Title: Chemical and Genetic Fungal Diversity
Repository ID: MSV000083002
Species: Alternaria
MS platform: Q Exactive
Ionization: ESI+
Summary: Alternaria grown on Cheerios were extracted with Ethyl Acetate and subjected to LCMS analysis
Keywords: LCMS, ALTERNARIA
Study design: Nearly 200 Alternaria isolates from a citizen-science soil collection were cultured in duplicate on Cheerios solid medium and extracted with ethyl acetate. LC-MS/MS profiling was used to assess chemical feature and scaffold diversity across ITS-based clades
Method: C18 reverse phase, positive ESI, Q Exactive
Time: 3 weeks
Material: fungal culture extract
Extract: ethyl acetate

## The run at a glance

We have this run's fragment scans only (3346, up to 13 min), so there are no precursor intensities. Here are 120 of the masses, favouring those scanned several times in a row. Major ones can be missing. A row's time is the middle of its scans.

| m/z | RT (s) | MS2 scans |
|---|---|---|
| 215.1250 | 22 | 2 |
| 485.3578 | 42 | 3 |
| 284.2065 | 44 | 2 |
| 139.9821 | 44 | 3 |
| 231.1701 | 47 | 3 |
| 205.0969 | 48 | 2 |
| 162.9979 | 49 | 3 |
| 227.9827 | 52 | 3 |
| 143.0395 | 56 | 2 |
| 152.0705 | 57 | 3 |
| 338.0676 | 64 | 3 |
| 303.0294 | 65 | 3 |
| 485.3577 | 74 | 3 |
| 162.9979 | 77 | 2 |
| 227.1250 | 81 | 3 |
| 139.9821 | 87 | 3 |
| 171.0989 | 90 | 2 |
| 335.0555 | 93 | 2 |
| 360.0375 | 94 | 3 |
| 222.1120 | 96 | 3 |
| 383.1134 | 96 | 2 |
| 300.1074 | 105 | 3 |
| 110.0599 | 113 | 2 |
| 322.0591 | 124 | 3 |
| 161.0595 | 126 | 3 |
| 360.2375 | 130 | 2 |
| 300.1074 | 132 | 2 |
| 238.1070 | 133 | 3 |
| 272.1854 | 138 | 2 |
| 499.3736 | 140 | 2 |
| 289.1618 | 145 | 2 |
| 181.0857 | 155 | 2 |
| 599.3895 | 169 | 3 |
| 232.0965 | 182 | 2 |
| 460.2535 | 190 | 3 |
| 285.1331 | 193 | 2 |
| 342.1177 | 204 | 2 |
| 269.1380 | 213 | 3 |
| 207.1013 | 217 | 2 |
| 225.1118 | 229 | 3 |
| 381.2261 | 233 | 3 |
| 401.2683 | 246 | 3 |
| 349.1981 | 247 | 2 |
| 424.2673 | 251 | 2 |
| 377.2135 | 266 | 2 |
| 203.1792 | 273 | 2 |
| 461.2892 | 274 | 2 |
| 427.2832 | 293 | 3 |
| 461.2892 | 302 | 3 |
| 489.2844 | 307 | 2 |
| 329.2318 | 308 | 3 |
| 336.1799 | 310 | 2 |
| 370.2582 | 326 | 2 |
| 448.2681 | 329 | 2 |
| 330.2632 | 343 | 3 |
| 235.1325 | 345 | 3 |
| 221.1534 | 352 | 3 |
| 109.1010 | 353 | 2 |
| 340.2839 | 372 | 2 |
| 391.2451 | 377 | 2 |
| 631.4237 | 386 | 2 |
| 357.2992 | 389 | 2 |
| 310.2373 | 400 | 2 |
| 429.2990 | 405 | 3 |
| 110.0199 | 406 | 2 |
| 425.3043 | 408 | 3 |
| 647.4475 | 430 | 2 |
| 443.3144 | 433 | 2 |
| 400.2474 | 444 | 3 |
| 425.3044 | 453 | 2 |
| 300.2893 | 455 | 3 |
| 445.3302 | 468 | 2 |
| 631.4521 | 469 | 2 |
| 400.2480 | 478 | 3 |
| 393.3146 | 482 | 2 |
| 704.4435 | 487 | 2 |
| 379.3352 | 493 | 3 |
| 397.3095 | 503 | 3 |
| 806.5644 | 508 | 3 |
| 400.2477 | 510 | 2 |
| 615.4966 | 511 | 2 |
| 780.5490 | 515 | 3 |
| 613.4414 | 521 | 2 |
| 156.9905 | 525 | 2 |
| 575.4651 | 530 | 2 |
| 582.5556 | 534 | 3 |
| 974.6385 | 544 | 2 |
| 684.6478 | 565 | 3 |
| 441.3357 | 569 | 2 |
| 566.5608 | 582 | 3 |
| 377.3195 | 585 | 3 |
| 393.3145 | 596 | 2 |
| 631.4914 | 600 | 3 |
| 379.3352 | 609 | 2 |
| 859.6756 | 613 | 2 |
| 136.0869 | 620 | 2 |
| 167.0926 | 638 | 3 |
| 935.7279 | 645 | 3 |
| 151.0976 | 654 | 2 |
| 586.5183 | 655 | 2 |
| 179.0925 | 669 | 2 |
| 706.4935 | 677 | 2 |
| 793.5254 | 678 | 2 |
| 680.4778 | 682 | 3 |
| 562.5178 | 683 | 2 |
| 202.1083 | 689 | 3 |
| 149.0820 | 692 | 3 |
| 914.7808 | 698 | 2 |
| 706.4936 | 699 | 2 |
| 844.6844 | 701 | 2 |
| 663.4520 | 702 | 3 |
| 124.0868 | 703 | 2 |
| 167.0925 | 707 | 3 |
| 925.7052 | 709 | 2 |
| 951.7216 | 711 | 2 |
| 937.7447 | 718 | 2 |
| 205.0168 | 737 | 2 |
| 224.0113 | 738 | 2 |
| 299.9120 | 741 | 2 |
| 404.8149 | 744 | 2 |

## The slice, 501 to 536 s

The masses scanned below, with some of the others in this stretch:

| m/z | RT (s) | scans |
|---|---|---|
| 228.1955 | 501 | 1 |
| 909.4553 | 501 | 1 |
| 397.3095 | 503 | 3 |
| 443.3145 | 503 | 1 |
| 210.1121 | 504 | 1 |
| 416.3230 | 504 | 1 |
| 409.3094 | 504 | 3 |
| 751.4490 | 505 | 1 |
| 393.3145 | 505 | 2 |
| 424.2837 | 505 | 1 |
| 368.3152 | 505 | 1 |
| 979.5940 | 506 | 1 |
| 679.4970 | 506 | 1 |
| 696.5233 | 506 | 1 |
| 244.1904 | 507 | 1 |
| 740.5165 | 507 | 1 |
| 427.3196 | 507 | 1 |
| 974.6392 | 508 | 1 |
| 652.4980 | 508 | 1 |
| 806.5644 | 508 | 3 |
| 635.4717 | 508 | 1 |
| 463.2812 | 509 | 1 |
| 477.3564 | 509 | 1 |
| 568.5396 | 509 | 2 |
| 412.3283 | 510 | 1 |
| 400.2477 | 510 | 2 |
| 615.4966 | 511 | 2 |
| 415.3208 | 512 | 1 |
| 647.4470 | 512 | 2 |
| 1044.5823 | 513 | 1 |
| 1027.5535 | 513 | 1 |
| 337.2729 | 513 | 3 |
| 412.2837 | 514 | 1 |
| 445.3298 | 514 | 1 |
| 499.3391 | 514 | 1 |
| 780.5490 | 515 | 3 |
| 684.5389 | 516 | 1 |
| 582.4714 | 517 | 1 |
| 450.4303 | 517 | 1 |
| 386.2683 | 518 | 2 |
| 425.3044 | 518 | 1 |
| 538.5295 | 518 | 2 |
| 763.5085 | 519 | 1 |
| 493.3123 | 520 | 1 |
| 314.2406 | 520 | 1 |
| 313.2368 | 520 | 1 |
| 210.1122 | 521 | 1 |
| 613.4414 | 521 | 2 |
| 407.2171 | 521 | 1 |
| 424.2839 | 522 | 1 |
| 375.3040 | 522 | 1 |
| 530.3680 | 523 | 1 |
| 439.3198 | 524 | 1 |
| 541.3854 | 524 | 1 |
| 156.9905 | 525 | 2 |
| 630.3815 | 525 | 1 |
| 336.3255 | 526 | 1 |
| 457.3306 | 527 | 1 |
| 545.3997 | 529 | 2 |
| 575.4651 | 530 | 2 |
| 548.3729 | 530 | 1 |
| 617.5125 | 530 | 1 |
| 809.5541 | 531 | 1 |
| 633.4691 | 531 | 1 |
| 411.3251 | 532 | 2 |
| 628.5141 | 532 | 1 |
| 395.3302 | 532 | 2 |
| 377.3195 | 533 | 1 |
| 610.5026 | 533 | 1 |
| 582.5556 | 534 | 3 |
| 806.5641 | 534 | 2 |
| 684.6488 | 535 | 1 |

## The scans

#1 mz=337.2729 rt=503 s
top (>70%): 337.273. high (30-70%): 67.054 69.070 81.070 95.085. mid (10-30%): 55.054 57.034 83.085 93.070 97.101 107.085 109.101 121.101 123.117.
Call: Composition C21H37O3+; not identified further. Confidence 1.00.
Peak formulas, by exact mass: 55.054 C4H7+ | 57.034 C3H5O+ | 67.054 C5H7+ | 69.070 C5H9+ | 81.070 C6H9+ | 83.085 C6H11+ | 93.070 C7H9+ | 95.085 C7H11+ | 97.101 C7H13+ | 107.085 C8H11+ | 109.101 C8H13+ | 123.117 C9H15+ | 337.273 C21H37O3+ (precursor)

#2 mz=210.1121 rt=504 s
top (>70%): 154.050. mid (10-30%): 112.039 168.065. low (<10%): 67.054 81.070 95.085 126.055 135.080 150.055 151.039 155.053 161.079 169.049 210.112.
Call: Likely formula C11H15NO3 ([M+H]+, ion C11H16NO3+). Confidence 0.87.
Peak formulas, by exact mass: 95.085 C7H11+ | 112.039 C5H6NO2+ (C6H10O lost) | 150.055 C8H8NO2+ (C3H8O lost) | 154.050 C7H8NO3+ (C4H8 lost) | 168.065 C8H10NO3+ (C3H6 lost) | 210.112 C11H16NO3+ (precursor)

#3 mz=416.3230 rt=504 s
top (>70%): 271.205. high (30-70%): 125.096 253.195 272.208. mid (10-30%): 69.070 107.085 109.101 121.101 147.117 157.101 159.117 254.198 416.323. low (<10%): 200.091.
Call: Tentatively diosgenin, CC1CCC2(OC1)OC1CC3C4CC=C5CC(O)CCC5(C)C4CCC3(C)C1C2C or a related isomer (C27H42O3, [M+H]+). What was isolated is the M+1 isotope of that ion. Confidence 0.58.

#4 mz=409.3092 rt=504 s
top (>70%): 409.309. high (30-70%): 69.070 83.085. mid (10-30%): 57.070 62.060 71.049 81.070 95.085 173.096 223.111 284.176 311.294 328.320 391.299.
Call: Composition C28H41O2+; not identified further. Confidence 0.97.
Peak formulas, by exact mass: 57.070 C4H9+ | 69.070 C5H9+ | 71.049 C4H7O+ | 81.070 C6H9+ | 83.085 C6H11+ | 95.085 C7H11+ | 173.096 C12H13O+ | 223.111 C16H15O+ | 284.176 C19H24O2+• | 391.299 C28H39O+ (H2O lost) | 409.309 C28H41O2+ (precursor)

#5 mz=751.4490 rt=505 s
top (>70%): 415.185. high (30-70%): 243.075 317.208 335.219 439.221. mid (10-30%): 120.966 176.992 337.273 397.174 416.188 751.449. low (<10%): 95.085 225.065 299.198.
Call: Low-mass fragments fit 95.085 C7H11+.

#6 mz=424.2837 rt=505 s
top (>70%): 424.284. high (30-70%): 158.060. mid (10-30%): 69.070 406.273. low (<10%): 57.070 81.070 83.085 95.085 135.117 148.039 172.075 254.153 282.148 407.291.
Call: Composition C27H38NO3+; not identified further. Confidence 0.98.
Peak formulas, by exact mass: 57.070 C4H9+ | 69.070 C5H9+ | 81.070 C6H9+ | 83.085 C6H11+ | 95.085 C7H11+ | 135.117 C10H15+ | 148.039 C8H6NO2+ | 158.060 C10H8NO+ | 172.075 C11H10NO+ | 254.153 C17H20NO+ | 282.148 C18H20NO2+ | 406.273 C27H36NO2+ (H2O lost) | 424.284 C27H38NO3+ (precursor)

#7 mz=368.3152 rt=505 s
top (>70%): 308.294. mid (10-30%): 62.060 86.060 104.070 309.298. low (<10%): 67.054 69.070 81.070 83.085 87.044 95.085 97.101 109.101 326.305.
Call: Tentatively 2-[[(Z)-octadec-9-enoyl]amino]ethyl acetate, CCCCCCCCC=CCCCCCCCC(=O)NCCOC(C)=O or a related isomer (C22H41NO3, [M+H]+). Confidence 0.61. Likely class: Fatty Acyls.
Peak formulas, by exact mass: 62.060 C2H8NO+ | 81.070 C6H9+ | 86.060 C4H8NO+ | 87.044 C4H7O2+ | 95.085 C7H11+ | 104.070 C4H10NO2+ | 308.294 C20H38NO+ (C2H4O2 lost) | 326.305 C20H40NO2+ (C2H2O lost)

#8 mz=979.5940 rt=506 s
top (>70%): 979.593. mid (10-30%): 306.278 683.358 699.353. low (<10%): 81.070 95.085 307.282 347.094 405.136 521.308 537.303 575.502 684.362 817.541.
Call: Precursor loses C6H10O5 to 817.541. Low-mass fragments fit 95.085 C7H11+, 81.070 C6H9+.

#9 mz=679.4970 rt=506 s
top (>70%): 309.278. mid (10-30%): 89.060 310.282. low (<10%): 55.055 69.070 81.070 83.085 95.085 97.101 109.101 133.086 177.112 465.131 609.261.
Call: Tentatively CCCCCCCCC=CCCCCCCCC(=O)OCCOCCOCCOCCOCCOCCOCCOCCOCCO or a related isomer (C36H70O11, [M+H]+). Confidence 0.63. Likely class: Fatty Acyls.
Peak formulas, by exact mass: 89.060 C4H9O2+ | 133.086 C6H13O3+ | 309.278 C20H37O2+

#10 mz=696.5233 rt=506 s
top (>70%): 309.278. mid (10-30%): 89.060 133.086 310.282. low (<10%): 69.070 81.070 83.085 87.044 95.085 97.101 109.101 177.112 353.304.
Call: Appears at about the same time as scan 9, and the two masses fit one molecule, C36H70O11, as [M+H]+ there and [M+NH4]+ here. Tentatively CCCCCCCCC=CCCCCCCCC(=O)OCCOCCOCCOCCOCCOCCOCCOCCOCCO or a related isomer (C36H70O11, [M+NH4]+). Confidence 0.65.
Peak formulas, by exact mass: 89.060 C4H9O2+ | 133.086 C6H13O3+ | 309.278 C20H37O2+

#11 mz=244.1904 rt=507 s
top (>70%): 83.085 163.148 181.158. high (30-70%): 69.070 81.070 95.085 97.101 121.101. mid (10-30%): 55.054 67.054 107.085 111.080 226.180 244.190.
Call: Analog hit: Brassylic acid | O=C(O)CCCCCCCCCCCC(=O)O | [M+H]+ | delta -0.9840 | +HN -O. (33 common, 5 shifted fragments) That gives C13H25NO3 ([M+H]+). Likely change: O replaced by NH (such as acid to amide). The scaffold is a hypothesis.
Peak formulas, by exact mass: 55.054 C4H7+ | 67.054 C5H7+ | 69.070 C5H9+ | 81.070 C6H9+ | 83.085 C6H11+ | 95.085 C7H11+ | 97.101 C7H13+ | 107.085 C8H11+ | 111.080 C7H11O+ | 163.148 C12H19+ | 181.158 C12H21O+ (CH5NO2 lost) | 226.180 C13H24NO2+ (H2O lost) | 244.190 C13H26NO3+ (precursor)

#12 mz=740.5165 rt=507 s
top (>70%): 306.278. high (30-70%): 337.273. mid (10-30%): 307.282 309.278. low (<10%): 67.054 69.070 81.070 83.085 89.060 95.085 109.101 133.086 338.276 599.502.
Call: Low-mass fragments fit 95.085 C7H11+, 89.060 C4H9O2+, 81.070 C6H9+, 67.054 C5H7+.

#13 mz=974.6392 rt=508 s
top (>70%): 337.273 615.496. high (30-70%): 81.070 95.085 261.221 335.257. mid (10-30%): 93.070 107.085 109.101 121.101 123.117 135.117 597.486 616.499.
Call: Low-mass fragments fit 135.117 C10H15+, 123.117 C9H15+, 109.101 C8H13+, 107.085 C8H11+, 95.085 C7H11+, 93.070 C7H9+, 81.070 C6H9+.

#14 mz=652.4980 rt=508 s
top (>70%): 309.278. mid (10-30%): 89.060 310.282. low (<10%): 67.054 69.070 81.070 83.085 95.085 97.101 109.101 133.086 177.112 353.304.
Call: Tentatively CCCCCCCCC=CCCCCCCCC(=O)OCCOCCOCCOCCOCCOCCOCCOCCO or a related isomer (C34H66O10, [M+NH4]+). Confidence 0.59. Likely class: Fatty Acyls.
Peak formulas, by exact mass: 309.278 C20H37O2+

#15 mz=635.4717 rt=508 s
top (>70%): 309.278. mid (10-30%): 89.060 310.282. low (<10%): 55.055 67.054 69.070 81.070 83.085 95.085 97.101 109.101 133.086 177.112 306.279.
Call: Appears at about the same time as scan 14, and together they fit one molecule, C34H66O10, as [M+NH4]+ there and [M+H]+ here. Tentatively CCCCCCCCC=CCCCCCCCC(=O)OCCOCCOCCOCCOCCOCCOCCOCCO or a related isomer (C34H66O10, [M+H]+). Confidence 0.66. Likely class: Fatty Acyls.
Peak formulas, by exact mass: 309.278 C20H37O2+

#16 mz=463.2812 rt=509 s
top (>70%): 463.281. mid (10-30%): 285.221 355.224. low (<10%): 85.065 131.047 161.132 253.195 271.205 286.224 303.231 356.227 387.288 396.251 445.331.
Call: Likely formula C28H40O4 ([M+Na]+, ion C28H40NaO4+). Confidence 0.79.
Candidates for C28H40O4 [M+Na]+, with the chance of each: Jiangxienone, CC(C)C(C)C=CC(C)C1CCC2C(=CC(=O)OC3(C)CCC=CC3=O)C(=O)CCC21C (43%) | other (57%)
Peak formulas, by exact mass: 85.065 C5H9O+ | 131.047 C7H8NaO+ | 161.132 C12H17+ | 253.195 C19H25+ | 271.205 C19H27O+ | 285.221 C20H29O+ | 303.231 C20H31O2+ | 355.224 C21H32NaO3+ | 387.288 C25H39O3+ (C3HNaO lost) | 463.281 C28H40NaO4+ (precursor)

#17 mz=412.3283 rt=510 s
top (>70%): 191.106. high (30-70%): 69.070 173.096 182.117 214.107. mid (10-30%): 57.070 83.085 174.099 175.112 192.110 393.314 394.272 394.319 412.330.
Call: Tentative composition C28H43O2+. What was isolated is the M+1 isotope of that ion. Confidence 0.56.

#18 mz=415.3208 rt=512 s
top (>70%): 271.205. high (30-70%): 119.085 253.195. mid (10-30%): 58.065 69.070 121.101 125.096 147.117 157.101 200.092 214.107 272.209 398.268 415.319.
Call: Likely diosgenin, CC1CCC2(OC1)OC1CC3C4CC=C5CC(O)CCC5(C)C4CCC3(C)C1C2C or a close isomer (C27H42O3, [M+H]+). Confidence 0.76.
Candidates for C27H42O3 [M+H]+, with the chance of each: diosgenin, CC1CCC2(OC1)OC1CC3C4CC=C5CC(O)CCC5(C)C4CCC3(C)C1C2C (21%) | CC1CCC2(OC1)OC1CC3C4CC(O)C5CC=CCC5(C)C4CCC3(C)C1C2C (7%) | Pseudodiosgenin, CC1=C(CCC(C)CO)OC2CC3C4CC=C5CC(O)CCC5(C)C4CCC3(C)C12 (4%) | other (68%)
Peak formulas, by exact mass: 69.070 C5H9+ | 119.085 C9H11+ | 125.096 C8H13O+ | 147.117 C11H15+ | 157.101 C12H13+ | 253.195 C19H25+ | 271.205 C19H27O+ | 415.319 C27H43O3+ (precursor)

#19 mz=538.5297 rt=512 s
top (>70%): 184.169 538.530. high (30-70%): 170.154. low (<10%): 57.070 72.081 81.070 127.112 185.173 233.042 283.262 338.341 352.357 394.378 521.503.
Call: Likely formula C33H67N3O2 ([M+H]+, ion C33H68N3O2+). Confidence 0.80.
Peak formulas, by exact mass: 72.081 C4H10N+ | 127.112 C8H15O+ | 170.154 C10H20NO+ | 184.169 C11H22NO+ | 283.262 C18H35O2+ | 338.341 C22H44NO+ | 352.357 C23H46NO+ | 394.378 C24H48N3O+ | 538.530 C33H68N3O2+ (precursor)

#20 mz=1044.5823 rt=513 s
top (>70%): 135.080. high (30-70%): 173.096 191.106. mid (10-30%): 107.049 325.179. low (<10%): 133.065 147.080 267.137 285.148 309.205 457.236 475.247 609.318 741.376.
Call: Likely formula C63H78O12 ([M+NH4]+, ion C63H82NO12+). Confidence 0.77.
Peak formulas, by exact mass: 107.049 C7H7O+ | 133.065 C9H9O+ | 135.080 C9H11O+ | 147.080 C10H11O+ | 173.096 C12H13O+ | 191.106 C12H15O2+ | 309.205 C18H29O4+ | 325.179 C21H25O3+ | 457.236 C30H33O4+

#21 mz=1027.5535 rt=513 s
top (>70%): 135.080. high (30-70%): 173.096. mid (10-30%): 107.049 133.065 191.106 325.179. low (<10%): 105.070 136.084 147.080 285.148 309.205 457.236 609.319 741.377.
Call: Appears at about the same time as scan 20, and the two masses fit one molecule, C63H78O12, as [M+NH4]+ there and [M+H]+ here. That would make the ion C63H79O12+.
Peak formulas, by exact mass: 105.070 C8H9+ | 107.049 C7H7O+ | 133.065 C9H9O+ | 135.080 C9H11O+ | 147.080 C10H11O+ | 173.096 C12H13O+ | 191.106 C12H15O2+ | 285.148 C18H21O3+ | 309.205 C18H29O4+ | 325.179 C21H25O3+ | 457.236 C30H33O4+

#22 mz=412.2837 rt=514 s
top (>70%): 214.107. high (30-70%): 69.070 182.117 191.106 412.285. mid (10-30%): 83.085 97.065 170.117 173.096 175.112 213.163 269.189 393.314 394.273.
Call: Likely formula C26H37NO3 ([M+H]+, ion C26H38NO3+). Confidence 0.80.
Peak formulas, by exact mass: 69.070 C5H9+ | 83.085 C6H11+ | 97.065 C6H9O+ | 170.117 C9H16NO2+ | 173.096 C12H13O+ | 175.112 C12H15O+ | 182.117 C10H16NO2+ | 191.106 C12H15O2+ | 213.163 C16H21+ | 269.189 C19H25O+ | 394.273 C26H36NO2+ (H2O lost) | 412.285 C26H38NO3+ (precursor)

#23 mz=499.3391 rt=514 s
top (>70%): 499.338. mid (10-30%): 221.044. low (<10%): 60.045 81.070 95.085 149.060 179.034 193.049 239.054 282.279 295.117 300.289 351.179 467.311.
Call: Tentative composition C29H48NaO5+. This scan alone may not settle the call.

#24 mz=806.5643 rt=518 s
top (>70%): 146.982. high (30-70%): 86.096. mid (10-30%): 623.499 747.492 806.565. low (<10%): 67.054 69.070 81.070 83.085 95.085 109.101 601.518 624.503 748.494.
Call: Likely formula C44H82NO8P ([M+Na]+, ion C44H82NNaO8P+). Confidence 0.84. Likely class: Glycerophospholipids.
Peak formulas, by exact mass: 67.054 C5H7+ | 69.070 C5H9+ | 81.070 C6H9+ | 83.085 C6H11+ | 86.096 C5H12N+ | 95.085 C7H11+ | 109.101 C8H13+ | 146.982 C2H5NaO4P+ | 601.518 C39H69O4+ | 747.492 C41H73NaO8P+ (C3H9N lost) | 806.565 C44H82NNaO8P+ (precursor)

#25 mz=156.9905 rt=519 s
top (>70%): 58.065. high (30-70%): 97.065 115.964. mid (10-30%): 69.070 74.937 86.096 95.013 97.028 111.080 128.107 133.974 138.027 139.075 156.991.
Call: Low-mass fragments fit 95.013 C5H3O2+.

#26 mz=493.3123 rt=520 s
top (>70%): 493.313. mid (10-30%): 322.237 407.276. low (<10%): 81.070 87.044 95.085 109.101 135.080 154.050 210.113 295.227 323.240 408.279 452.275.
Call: Low-mass fragments fit 154.050 C7H8NO3+, 135.080 C9H11O+, 109.101 C8H13+, 95.085 C7H11+, 87.044 C4H7O2+, 81.070 C6H9+.

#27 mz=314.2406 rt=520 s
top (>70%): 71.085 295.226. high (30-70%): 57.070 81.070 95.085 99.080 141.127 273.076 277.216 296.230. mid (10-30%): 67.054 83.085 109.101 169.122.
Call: Low-mass fragments fit 109.101 C8H13+, 99.080 C6H11O+, 95.085 C7H11+, 83.085 C6H11+, 81.070 C6H9+, 71.085 C5H11+, 67.054 C5H7+, 57.070 C4H9+.

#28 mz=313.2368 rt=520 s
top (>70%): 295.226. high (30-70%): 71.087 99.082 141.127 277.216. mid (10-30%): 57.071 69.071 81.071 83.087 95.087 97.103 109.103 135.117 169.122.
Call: Composition C18H33O4+; not identified further. Another ion of the same compound would help confirm this.

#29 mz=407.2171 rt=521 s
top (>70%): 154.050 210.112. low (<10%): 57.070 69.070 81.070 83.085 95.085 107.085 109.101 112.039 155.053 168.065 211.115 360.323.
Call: Ranked ion formulas (unconfirmed): C21H31N2O6+ 0.62. Under C21H31N2O6+: peaks explained: 210.112 C11H16NO3+, 168.065 C8H10NO3+, 154.050 C7H8NO3+, 112.039 C5H6NO2+, 69.070 C5H9+.

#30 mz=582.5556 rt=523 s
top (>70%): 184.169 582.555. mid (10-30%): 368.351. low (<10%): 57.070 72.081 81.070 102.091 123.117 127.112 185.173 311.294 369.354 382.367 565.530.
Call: Tentative composition C35H72N3O3+. This scan alone may not settle the call. Confidence 0.72.
Peak formulas, by exact mass: 102.091 C5H12NO+ | 123.117 C9H15+ | 127.112 C8H15O+ | 184.169 C11H22NO+ | 311.294 C20H39O2+ | 368.351 C23H46NO2+ | 382.367 C24H48NO2+ | 582.555 C35H72N3O3+ (precursor)

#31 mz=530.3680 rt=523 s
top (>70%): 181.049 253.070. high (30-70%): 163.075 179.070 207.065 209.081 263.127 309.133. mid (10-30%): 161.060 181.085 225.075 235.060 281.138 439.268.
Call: Likely formula C28H48O8 ([M+NH4]+, ion C28H52NO8+). Confidence 0.87.
Peak formulas, by exact mass: 161.060 C10H9O2+ | 163.075 C10H11O2+ | 179.070 C10H11O3+ | 181.049 C9H9O4+ | 181.085 C10H13O3+ | 207.065 C11H11O4+ | 209.081 C11H13O4+ | 225.075 C11H13O5+ | 235.060 C12H11O5+ | 253.070 C12H13O6+ | 263.127 C15H19O4+ | 281.138 C15H21O5+

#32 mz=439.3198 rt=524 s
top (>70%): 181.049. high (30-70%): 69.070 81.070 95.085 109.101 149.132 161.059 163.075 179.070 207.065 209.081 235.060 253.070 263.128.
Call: Composition C29H43O3+; not identified further. This scan alone may not settle the call. Confidence 0.96.
Peak formulas, by exact mass: 69.070 C5H9+ | 81.070 C6H9+ | 95.085 C7H11+ | 109.101 C8H13+ | 149.132 C11H17+ | 161.059 C10H9O2+ | 163.075 C10H11O2+ | 179.070 C10H11O3+

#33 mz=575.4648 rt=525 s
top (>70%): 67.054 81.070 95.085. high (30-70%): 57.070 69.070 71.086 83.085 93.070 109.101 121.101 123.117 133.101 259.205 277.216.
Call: Tentative composition C36H63O5+.
Peak formulas, by exact mass: 57.070 C4H9+ | 67.054 C5H7+ | 69.070 C5H9+ | 71.086 C5H11+ | 81.070 C6H9+ | 83.085 C6H11+ | 93.070 C7H9+ | 95.085 C7H11+ | 109.101 C8H13+ | 123.117 C9H15+ | 133.101 C10H13+ | 259.205 C18H27O+ | 277.216 C18H29O2+

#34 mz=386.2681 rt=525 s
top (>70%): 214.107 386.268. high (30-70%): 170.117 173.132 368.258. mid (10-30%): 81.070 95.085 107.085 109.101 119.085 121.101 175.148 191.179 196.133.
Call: Likely formula C24H35NO3 ([M+H]+, ion C24H36NO3+). Confidence 0.89.
Peak formulas, by exact mass: 81.070 C6H9+ | 95.085 C7H11+ | 107.085 C8H11+ | 109.101 C8H13+ | 119.085 C9H11+ | 170.117 C9H16NO2+ | 173.132 C13H17+ | 175.148 C13H19+ | 191.179 C14H23+ | 196.133 C11H18NO2+ | 368.258 C24H34NO2+ (H2O lost) | 386.268 C24H36NO3+ (precursor)

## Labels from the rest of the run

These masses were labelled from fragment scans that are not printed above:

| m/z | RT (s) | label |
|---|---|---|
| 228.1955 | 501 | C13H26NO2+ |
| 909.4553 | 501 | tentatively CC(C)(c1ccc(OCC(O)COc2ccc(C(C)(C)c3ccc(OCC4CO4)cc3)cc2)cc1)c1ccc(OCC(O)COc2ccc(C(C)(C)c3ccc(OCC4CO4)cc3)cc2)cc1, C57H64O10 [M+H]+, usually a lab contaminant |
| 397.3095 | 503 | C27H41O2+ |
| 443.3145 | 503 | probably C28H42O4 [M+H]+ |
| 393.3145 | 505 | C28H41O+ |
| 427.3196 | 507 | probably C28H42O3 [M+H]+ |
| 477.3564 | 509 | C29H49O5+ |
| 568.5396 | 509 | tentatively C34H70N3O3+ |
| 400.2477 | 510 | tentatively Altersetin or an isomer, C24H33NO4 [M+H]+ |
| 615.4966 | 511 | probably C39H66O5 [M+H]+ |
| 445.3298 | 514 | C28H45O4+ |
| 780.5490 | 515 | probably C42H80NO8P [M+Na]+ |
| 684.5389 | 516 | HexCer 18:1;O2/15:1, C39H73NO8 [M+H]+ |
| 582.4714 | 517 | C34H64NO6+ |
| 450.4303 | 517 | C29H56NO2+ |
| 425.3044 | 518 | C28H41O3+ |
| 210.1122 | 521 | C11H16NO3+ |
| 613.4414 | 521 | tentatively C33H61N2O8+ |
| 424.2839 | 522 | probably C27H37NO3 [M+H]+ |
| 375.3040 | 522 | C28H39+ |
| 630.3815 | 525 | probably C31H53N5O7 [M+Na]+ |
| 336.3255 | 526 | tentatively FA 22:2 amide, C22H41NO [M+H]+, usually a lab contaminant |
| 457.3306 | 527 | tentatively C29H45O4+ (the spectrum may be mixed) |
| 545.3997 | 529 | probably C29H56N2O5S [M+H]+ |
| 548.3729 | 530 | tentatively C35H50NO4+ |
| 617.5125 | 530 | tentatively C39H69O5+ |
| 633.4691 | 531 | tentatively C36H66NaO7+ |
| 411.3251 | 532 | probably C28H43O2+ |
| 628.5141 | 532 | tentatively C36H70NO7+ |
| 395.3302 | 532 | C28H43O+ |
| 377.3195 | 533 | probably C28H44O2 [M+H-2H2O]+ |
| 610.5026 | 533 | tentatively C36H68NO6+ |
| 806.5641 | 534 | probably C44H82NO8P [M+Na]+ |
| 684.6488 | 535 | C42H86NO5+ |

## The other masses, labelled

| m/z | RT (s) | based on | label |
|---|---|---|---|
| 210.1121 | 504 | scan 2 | probably C11H15NO3 [M+H]+ |
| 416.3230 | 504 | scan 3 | perhaps an isotope peak of C27H43O3+ |
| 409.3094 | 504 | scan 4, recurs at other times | C28H41O2+ (perhaps background, or a peak's tail) |
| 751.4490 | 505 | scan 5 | unknown |
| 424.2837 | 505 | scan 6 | C27H38NO3+ |
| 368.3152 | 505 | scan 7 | tentatively 2-[[(Z)-octadec-9-enoyl]amino]ethyl acetate or an isomer, C22H41NO3 [M+H]+, usually a lab contaminant |
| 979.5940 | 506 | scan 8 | unknown |
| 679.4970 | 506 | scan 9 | tentatively CCCCCCCCC=CCCCCCCCC(=O)OCCOCCOCCOCCOCCOCCOCCOCCOCCO or an isomer, C36H70O11 [M+H]+, usually a lab contaminant |
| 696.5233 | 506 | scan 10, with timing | probably [M+NH4]+ of the molecule that gives 679.4970 (C36H70O11), usually a lab contaminant |
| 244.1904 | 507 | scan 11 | probably C13H25NO3 [M+H]+ |
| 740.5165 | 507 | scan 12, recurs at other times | unknown (perhaps background, or a peak's tail) |
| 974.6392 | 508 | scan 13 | unknown |
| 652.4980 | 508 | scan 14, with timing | probably [M+NH4]+ of the molecule that gives 635.4717 (C34H66O10), usually a lab contaminant |
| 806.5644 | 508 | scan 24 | probably C44H82NO8P [M+Na]+ |
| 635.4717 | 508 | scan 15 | tentatively CCCCCCCCC=CCCCCCCCC(=O)OCCOCCOCCOCCOCCOCCOCCOCCO or an isomer, C34H66O10 [M+H]+, usually a lab contaminant |
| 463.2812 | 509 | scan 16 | probably C28H40O4 [M+Na]+ |
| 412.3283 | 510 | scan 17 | perhaps an isotope peak of C28H43O2+ |
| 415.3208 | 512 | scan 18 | likely diosgenin or an isomer, C27H42O3 [M+H]+ |
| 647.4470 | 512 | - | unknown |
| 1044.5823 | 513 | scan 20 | probably C63H78O12 [M+NH4]+ |
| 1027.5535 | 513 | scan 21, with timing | probably [M+H]+ of the molecule that gives 1044.5823 (C63H78O12) |
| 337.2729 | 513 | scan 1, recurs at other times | C21H37O3+ (perhaps background, or a peak's tail) |
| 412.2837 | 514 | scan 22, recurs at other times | probably C26H37NO3 [M+H]+ (perhaps background, or a peak's tail) |
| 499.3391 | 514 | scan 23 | tentatively C29H48NaO5+ |
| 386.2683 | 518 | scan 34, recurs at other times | probably C24H35NO3 [M+H]+ (perhaps background, or a peak's tail) |
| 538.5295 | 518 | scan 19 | probably C33H67N3O2 [M+H]+ |
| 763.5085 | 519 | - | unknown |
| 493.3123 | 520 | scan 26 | unknown |
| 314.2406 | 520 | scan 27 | unknown |
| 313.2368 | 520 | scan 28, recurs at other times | probably C18H33O4+ (perhaps background, or a peak's tail) |
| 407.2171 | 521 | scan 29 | unknown |
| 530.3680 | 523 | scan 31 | probably C28H48O8 [M+NH4]+ |
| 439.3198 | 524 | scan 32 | probably C29H43O3+ |
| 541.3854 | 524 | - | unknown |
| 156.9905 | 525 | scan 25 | unknown |
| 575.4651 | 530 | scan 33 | tentatively C36H63O5+ |
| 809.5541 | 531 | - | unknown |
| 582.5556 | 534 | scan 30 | tentatively C35H72N3O3+ |

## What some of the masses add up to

- At 506 s, 2 masses probably come from one molecule, tentatively CCCCCCCCC=CCCCCCCCC(=O)OCCOCCOCCOCCOCCOCCOCCOCCOCCO or an isomer (C36H70O11), usually a lab contaminant: 679.4970 [M+H]+ and 696.5233 [M+NH4]+.
- At 508 s, 2 masses probably come from one molecule, tentatively CCCCCCCCC=CCCCCCCCC(=O)OCCOCCOCCOCCOCCOCCOCCOCCO or an isomer (C34H66O10), usually a lab contaminant: 635.4717 [M+H]+ and 652.4980 [M+NH4]+.
- At 513 s, 2 masses probably come from one molecule, C63H78O12: 1044.5823 [M+NH4]+ and 1027.5535 [M+H]+.